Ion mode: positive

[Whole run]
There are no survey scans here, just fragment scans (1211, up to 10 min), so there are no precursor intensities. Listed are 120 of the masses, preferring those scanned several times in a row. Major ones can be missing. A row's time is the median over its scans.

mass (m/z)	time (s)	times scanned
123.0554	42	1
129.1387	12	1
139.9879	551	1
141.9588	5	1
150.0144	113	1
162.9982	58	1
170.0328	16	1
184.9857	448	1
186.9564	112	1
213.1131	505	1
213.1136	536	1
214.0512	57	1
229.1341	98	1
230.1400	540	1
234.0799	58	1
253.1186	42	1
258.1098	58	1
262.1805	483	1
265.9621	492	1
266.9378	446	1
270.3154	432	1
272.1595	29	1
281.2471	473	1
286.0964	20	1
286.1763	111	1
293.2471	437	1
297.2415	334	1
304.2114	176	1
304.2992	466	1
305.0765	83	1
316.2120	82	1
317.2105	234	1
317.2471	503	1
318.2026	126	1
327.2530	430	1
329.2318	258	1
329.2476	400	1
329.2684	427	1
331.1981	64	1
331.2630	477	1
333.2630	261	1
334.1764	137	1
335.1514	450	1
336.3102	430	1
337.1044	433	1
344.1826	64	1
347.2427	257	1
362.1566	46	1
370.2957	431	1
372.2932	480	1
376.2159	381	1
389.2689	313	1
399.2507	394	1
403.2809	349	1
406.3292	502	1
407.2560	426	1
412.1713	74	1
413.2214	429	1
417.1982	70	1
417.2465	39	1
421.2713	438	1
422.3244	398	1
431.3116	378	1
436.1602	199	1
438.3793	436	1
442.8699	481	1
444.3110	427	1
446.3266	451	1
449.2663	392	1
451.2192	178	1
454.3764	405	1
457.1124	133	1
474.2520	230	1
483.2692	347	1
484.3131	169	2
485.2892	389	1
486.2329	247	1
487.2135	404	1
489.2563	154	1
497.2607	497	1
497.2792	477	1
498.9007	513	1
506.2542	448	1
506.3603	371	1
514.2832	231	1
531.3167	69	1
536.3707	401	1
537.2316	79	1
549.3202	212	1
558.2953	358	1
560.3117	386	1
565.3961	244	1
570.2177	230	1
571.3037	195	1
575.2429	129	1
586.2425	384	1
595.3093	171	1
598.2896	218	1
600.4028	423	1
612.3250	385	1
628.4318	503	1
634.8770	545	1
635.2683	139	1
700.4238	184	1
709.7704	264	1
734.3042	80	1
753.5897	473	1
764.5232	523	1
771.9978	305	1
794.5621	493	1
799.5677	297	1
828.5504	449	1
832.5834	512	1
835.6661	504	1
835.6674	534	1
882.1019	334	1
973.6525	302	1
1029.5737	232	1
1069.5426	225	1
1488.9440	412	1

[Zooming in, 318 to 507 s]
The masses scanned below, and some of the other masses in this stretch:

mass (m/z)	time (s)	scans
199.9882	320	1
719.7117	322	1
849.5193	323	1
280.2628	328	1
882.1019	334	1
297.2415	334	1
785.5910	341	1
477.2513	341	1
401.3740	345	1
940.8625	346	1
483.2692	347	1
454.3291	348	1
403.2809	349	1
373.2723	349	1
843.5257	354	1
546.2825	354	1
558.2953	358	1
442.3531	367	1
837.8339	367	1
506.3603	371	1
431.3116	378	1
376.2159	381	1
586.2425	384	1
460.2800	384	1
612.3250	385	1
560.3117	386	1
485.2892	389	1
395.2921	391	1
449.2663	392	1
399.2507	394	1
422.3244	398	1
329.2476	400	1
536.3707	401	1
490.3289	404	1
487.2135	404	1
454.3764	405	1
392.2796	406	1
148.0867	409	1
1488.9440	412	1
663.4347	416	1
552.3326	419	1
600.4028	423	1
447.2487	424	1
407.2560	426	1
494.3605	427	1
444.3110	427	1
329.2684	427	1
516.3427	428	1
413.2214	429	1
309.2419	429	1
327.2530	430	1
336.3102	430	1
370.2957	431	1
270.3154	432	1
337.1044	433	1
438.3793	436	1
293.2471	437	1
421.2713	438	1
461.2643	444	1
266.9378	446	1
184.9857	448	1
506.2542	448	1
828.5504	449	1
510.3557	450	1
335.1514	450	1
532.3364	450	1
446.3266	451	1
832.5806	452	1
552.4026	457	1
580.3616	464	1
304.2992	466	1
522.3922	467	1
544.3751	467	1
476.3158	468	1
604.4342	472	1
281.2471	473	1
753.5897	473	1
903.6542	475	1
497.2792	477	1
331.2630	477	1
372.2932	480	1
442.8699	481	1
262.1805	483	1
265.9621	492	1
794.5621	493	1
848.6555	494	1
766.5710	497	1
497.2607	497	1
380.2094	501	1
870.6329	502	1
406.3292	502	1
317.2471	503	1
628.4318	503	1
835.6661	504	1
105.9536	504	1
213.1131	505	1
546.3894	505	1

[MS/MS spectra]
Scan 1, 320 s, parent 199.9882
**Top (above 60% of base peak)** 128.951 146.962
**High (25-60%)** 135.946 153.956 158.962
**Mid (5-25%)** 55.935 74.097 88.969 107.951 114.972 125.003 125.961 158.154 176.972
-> Likely inorganic or metal-containing ion.

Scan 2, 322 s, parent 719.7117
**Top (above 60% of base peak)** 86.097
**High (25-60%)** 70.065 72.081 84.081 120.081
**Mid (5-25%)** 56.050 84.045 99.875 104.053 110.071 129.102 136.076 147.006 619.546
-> Small ions: 120.081 C8H10N+, 86.097 C5H12N+, 84.081 C5H10N+, 72.081 C4H10N+, 70.065 C4H8N+. Possible markers: 120.081 (phenylalanine immonium), 86.097 (leucine or isoleucine immonium), 84.081 (lysine or pipecolate immonium). Formula: undetermined. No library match.

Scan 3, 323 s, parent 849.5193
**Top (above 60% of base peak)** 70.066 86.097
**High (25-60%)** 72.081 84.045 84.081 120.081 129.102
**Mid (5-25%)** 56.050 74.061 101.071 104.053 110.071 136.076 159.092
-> Small ions: 120.081 C8H10N+, 86.097 C5H12N+, 84.081 C5H10N+, 72.081 C4H10N+, 70.066 C4H8N+. Possible markers: 120.081 (phenylalanine immonium), 86.097 (leucine or isoleucine immonium), 84.081 (lysine or pipecolate immonium). Formula: undetermined. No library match.

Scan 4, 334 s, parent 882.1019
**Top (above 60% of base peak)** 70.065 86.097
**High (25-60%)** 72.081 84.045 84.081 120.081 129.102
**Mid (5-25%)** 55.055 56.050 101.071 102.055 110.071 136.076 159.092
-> Small ions: 120.081 C8H10N+, 86.097 C5H12N+, 84.081 C5H10N+, 72.081 C4H10N+, 70.065 C4H8N+. Possible markers: 120.081 (phenylalanine immonium), 84.081 (lysine or pipecolate immonium), 70.065 (proline immonium). Formula: undetermined. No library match.

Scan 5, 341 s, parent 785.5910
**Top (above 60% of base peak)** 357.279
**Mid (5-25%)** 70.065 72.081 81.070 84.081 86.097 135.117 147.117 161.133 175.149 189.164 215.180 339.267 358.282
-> Small ions: 161.133 C12H17+, 135.117 C10H15+, 86.097 C5H12N+, 72.081 C4H10N+, 70.065 C4H8N+. Formula: undetermined. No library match.

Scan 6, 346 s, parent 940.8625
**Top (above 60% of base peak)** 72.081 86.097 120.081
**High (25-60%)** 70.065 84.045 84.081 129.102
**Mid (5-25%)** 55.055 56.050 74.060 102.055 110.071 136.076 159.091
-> Small ions: 129.102 C6H13N2O+, 120.081 C8H10N+, 86.097 C5H12N+, 72.081 C4H10N+, 70.065 C4H8N+. Possible markers: 120.081 (phenylalanine immonium), 70.065 (proline immonium). Formula: undetermined. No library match.

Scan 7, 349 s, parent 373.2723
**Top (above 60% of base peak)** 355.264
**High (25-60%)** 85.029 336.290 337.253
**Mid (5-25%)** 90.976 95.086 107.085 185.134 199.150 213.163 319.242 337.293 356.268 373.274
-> Neutral losses: 2 H2O to 337.253. Ion formula probably C24H37O3+.

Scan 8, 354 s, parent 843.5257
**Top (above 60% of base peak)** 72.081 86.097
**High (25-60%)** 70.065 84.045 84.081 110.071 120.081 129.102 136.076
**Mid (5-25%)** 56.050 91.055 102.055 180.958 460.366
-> Small ions: 120.081 C8H10N+, 86.097 C5H12N+, 84.045 C4H6NO+, 72.081 C4H10N+, 70.065 C4H8N+. Possible markers: 120.081 (phenylalanine immonium), 86.097 (leucine or isoleucine immonium), 84.045 (glutamate or glutamine fragment). Formula: undetermined. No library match.

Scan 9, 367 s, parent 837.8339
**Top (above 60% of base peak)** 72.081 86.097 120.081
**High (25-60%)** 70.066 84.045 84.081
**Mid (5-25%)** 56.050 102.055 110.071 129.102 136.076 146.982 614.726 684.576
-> Small ions: 120.081 C8H10N+, 86.097 C5H12N+, 84.081 C5H10N+, 72.081 C4H10N+, 70.066 C4H8N+. Possible markers: 120.081 (phenylalanine immonium), 86.097 (leucine or isoleucine immonium), 84.081 (lysine or pipecolate immonium). Formula: undetermined. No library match.

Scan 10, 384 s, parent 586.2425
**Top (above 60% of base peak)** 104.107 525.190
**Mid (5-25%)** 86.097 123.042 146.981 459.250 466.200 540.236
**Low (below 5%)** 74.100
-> Neutral losses: CH2O2 to 540.236. Small ions: 104.107 C5H14NO+, 86.097 C5H12N+. Possible markers: 104.107 (choline). Ranked ion formulas (unconfirmed): C26H40N3O10S+, score 0.42; C32H37NNaO8+, score 0.10. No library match.

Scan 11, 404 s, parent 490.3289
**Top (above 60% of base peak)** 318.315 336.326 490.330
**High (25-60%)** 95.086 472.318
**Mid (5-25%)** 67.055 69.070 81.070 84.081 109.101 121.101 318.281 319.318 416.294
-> Neutral losses: H2O to 472.318. Likely formula C25H48NO6P ([M+H]+, ion C25H49NO6P+).
Structure candidates for C25H48NO6P [M+H]+, most likely first:
- CCCCCC=CCC=CCC=CCCCCCCCNCCOP(=O)(O)OCC(O)CO (in silico), p=0.06
- not listed, p=0.94

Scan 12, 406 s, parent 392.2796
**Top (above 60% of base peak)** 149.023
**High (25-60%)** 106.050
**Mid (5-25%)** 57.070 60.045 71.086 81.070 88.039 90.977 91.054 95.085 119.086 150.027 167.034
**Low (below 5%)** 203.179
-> Likely the lipid FA 20:4 amide of serine (C23H37NO4, [M+H]+).

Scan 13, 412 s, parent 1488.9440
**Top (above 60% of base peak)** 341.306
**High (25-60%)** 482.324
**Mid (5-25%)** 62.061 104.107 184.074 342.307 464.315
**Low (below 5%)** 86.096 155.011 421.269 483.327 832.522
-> Small ions: 104.107 C5H14NO+, 62.061 C2H8NO+. Possible markers: 104.107 (choline). Formula: undetermined. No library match.

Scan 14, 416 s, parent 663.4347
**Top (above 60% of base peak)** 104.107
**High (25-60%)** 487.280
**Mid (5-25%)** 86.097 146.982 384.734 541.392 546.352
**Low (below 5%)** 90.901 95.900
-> Ion formula probably C31H65N2NaO9P+. This ion alone may not settle the call.

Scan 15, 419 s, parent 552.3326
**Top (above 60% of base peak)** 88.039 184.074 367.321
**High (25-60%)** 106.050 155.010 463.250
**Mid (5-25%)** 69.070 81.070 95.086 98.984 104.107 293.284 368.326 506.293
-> Neutral losses: C2H6O to 506.293. A weak lead: LPS 20:1, C26H50NO9P, [M+H]+.

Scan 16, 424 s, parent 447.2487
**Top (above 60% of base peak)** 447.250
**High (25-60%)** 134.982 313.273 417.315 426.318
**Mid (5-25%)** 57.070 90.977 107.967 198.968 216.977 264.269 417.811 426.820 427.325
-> Composition C20H41NaO7P+; not identified further. A better scan would help confirm this.

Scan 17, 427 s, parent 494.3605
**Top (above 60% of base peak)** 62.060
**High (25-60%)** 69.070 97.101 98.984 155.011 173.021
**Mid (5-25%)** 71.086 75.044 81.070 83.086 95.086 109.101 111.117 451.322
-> A weak lead: LPE O-20:1, C25H52NO6P, [M+H]+.

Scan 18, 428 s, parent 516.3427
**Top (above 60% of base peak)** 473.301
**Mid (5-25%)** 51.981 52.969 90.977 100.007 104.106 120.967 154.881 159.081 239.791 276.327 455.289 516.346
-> Appears at about the same time as scan 17, and together they fit one molecule, C25H52NO6P, as [M+H]+ there and [M+Na]+ here. A weak lead: LPE O-20:1, C25H52NO6P, [M+Na]+. A better scan would help confirm this.

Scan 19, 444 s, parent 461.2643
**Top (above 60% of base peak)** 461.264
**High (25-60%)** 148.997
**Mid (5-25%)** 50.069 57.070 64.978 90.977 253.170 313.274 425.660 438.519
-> Ion formula probably C21H43NaO7P+. A better scan would help confirm this.
Structure candidates for C21H43O7P [M+Na]+, most likely first:
- CCCCCCCCCCCCCCCC(=O)OCC(O)COP(=O)(O)OCC, p=0.25
- CCCCCCCCCCCCCCCC(=O)OCC(O)COP(=O)(OC)OC, p=0.05
- not listed, p=0.70

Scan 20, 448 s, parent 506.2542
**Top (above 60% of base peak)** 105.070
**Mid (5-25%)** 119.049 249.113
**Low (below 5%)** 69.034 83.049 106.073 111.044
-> Ion formula probably C30H36NO6+.

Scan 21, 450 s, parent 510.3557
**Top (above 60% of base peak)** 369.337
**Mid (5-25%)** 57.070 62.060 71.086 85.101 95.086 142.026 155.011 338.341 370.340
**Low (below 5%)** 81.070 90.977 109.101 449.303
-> Lipid: LPE 20:0 (C25H52NO7P, [M+H]+).

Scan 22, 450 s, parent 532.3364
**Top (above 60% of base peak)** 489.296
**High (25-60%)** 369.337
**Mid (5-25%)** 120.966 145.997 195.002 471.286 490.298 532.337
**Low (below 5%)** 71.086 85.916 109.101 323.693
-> Appears at about the same time as scan 21, and the two masses fit one molecule, C25H52NO7P, as [M+H]+ there and [M+Na]+ here. A weak lead: LPE 20:0, C25H52NO7P, [M+Na]+.

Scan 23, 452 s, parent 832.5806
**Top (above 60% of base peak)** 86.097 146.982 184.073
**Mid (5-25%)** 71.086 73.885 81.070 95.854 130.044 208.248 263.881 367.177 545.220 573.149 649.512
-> Ion formula probably C48H83NO8P+. Class: Glycerophospholipids. A better scan would help confirm this.

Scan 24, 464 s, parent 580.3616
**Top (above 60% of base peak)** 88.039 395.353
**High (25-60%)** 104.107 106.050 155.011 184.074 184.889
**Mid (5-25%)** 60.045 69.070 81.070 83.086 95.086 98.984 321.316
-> A weak lead: LPS 22:1, C28H54NO9P, [M+H]+.

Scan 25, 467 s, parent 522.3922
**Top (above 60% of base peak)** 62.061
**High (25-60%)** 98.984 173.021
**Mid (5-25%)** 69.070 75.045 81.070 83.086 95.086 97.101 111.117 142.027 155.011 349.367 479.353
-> A weak lead: LPE O-22:1, C27H56NO6P, [M+H]+.

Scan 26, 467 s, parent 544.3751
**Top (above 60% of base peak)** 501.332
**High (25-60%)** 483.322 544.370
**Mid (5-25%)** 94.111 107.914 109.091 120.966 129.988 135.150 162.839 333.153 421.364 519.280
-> Elutes with scan 25, and the two masses fit one molecule, C27H56NO6P, as [M+H]+ there and [M+Na]+ here. A weak lead: LPE O-22:1, C27H56NO6P, [M+Na]+. This ion alone may not settle the call.

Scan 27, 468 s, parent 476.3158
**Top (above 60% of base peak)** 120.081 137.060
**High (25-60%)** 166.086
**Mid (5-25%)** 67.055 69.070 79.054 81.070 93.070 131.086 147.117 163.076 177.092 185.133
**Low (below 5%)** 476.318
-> A weak lead: FA 22:6 amide of phenylalanine, C31H41NO3, [M+H]+.

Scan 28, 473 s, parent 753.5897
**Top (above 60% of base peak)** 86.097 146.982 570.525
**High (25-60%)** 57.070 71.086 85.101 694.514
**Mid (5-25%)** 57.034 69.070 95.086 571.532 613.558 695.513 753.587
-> Likely the lipid SM 36:1;O2 (C41H83N2O6P, [M+Na]+).

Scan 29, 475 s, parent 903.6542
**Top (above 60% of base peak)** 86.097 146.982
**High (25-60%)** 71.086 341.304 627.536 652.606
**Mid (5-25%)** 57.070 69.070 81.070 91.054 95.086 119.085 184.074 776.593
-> Small ions: 95.086 C7H11+, 91.054 C7H7+, 86.097 C5H12N+, 71.086 C5H11+, 57.070 C4H9+. Formula: undetermined. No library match.

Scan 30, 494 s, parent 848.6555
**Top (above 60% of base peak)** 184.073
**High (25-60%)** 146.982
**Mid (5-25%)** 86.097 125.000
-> Likely formula C50H90NO7P ([M+H]+, ion C50H91NO7P+). A better scan would help confirm this.

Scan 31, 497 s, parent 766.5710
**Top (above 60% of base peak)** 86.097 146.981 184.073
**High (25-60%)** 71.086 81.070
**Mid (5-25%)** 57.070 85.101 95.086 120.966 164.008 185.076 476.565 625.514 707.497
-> Neutral losses: C3H9N to 707.497. Ion formula probably C44H81NO7P+.

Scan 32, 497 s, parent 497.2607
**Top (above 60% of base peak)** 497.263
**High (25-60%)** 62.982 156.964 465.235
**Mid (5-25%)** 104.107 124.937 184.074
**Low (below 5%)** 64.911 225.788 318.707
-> Neutral losses: CH4O to 465.235. Small ions: 104.107 C5H14NO+. Formula: undetermined. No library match.

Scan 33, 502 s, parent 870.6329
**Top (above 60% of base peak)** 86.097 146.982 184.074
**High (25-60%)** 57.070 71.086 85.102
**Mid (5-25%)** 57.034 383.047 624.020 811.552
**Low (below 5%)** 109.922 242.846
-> Ion formula probably C50H90NNaO7P+. This ion alone may not settle the call.

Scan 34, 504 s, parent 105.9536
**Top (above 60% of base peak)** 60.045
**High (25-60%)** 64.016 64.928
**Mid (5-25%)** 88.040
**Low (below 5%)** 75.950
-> Formula: undetermined. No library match.

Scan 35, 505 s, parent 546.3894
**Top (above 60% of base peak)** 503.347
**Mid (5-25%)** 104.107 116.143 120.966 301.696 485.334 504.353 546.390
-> Likely the lipid LPE O-22:0 (C27H58NO6P, [M+Na]+).

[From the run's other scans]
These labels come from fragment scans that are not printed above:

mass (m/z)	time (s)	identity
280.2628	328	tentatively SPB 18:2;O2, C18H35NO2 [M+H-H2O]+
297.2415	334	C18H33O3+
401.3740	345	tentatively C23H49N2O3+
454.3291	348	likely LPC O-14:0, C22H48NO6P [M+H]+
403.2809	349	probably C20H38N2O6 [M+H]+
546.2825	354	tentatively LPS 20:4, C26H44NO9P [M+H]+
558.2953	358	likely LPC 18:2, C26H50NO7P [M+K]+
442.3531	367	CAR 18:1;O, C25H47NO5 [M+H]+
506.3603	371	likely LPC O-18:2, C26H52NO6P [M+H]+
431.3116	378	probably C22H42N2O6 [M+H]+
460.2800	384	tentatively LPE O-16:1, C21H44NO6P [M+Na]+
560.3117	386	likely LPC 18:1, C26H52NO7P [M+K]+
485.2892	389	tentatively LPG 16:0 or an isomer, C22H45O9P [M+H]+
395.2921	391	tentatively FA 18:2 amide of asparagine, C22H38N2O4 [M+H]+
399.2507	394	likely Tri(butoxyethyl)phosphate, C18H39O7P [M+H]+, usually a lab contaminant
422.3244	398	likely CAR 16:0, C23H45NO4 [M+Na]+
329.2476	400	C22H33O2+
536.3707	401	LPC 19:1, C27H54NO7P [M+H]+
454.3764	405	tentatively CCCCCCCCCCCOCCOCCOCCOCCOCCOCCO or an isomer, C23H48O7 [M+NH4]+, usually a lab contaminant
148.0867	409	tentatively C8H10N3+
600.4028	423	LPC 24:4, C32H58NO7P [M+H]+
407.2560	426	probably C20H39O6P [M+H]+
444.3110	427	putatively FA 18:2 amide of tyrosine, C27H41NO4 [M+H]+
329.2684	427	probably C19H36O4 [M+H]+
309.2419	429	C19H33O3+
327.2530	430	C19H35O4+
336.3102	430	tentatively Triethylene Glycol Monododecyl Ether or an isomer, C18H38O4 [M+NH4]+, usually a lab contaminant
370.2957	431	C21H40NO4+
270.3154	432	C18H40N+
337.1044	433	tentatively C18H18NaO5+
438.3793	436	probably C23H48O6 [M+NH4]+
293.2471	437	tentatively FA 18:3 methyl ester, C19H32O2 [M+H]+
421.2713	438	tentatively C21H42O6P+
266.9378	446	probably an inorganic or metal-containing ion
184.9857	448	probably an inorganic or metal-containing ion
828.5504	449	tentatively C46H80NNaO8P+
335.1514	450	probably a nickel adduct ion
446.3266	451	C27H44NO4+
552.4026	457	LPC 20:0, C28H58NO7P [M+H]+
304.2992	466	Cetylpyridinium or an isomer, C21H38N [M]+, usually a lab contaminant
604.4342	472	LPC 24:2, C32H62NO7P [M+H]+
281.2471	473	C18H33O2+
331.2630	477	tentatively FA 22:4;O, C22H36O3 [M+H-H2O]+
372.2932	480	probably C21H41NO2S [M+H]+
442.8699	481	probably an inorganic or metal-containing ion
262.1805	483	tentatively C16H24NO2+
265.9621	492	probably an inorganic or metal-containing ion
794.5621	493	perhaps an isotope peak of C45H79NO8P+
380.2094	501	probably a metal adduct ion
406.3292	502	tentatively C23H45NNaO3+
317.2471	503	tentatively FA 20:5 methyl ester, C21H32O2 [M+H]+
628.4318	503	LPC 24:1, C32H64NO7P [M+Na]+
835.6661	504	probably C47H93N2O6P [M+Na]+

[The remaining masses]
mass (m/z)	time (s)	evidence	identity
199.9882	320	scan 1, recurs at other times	probably an inorganic or metal-containing ion (perhaps background, or a peak's tail)
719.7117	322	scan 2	unknown
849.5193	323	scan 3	unknown
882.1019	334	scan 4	unknown
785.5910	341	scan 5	unknown
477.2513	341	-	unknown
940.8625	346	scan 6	unknown
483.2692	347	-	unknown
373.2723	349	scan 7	tentatively C24H37O3+
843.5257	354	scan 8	unknown
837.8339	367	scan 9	unknown
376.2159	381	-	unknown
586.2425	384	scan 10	unknown
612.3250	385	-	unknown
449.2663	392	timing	probably [M+H-2H2O]+ of the molecule that gives 485.2892 (tentatively LPG 16:0 or an isomer)
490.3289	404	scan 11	probably C25H48NO6P [M+H]+
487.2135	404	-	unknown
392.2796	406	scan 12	likely FA 20:4 amide of serine, C23H37NO4 [M+H]+
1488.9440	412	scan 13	unknown
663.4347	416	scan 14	tentatively C31H65N2NaO9P+
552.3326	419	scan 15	tentatively LPS 20:1, C26H50NO9P [M+H]+
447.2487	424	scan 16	probably C20H41NaO7P+
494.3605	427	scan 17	tentatively LPE O-20:1, C25H52NO6P [M+H]+
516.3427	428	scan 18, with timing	probably [M+Na]+ of the molecule that gives 494.3605 (tentatively LPE O-20:1)
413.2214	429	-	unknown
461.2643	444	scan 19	tentatively C21H43NaO7P+
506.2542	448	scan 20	tentatively C30H36NO6+
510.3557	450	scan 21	LPE 20:0, C25H52NO7P [M+H]+
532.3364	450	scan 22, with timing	probably [M+Na]+ of the molecule that gives 510.3557 (LPE 20:0)
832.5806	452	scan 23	tentatively C48H83NO8P+
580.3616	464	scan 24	tentatively LPS 22:1, C28H54NO9P [M+H]+
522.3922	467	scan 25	tentatively LPE O-22:1, C27H56NO6P [M+H]+
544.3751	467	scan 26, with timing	probably [M+Na]+ of the molecule that gives 522.3922 (tentatively LPE O-22:1)
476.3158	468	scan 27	tentatively FA 22:6 amide of phenylalanine, C31H41NO3 [M+H]+
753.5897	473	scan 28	likely SM 36:1;O2, C41H83N2O6P [M+Na]+
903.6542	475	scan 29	unknown
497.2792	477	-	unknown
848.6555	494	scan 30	probably C50H90NO7P [M+H]+
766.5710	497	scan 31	tentatively C44H81NO7P+
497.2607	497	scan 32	unknown
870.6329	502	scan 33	tentatively C50H90NNaO7P+
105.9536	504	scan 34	unknown
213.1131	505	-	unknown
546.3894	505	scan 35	likely LPE O-22:0, C27H58NO6P [M+Na]+

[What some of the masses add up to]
- At 389 s, 2 masses probably come from one molecule, tentatively LPG 16:0 or an isomer (C22H45O9P): 485.2892 [M+H]+ and 449.2663 [M+H-2H2O]+.
- At 427 s, 2 masses probably come from one molecule, tentatively LPE O-20:1 (C25H52NO6P): 494.3605 [M+H]+ and 516.3427 [M+Na]+.
- At 450 s, 2 masses probably come from one molecule, LPE 20:0 (C25H52NO7P): 510.3557 [M+H]+ and 532.3364 [M+Na]+.
- At 467 s, 2 masses probably come from one molecule, tentatively LPE O-22:1 (C27H56NO6P): 522.3922 [M+H]+ and 544.3751 [M+Na]+.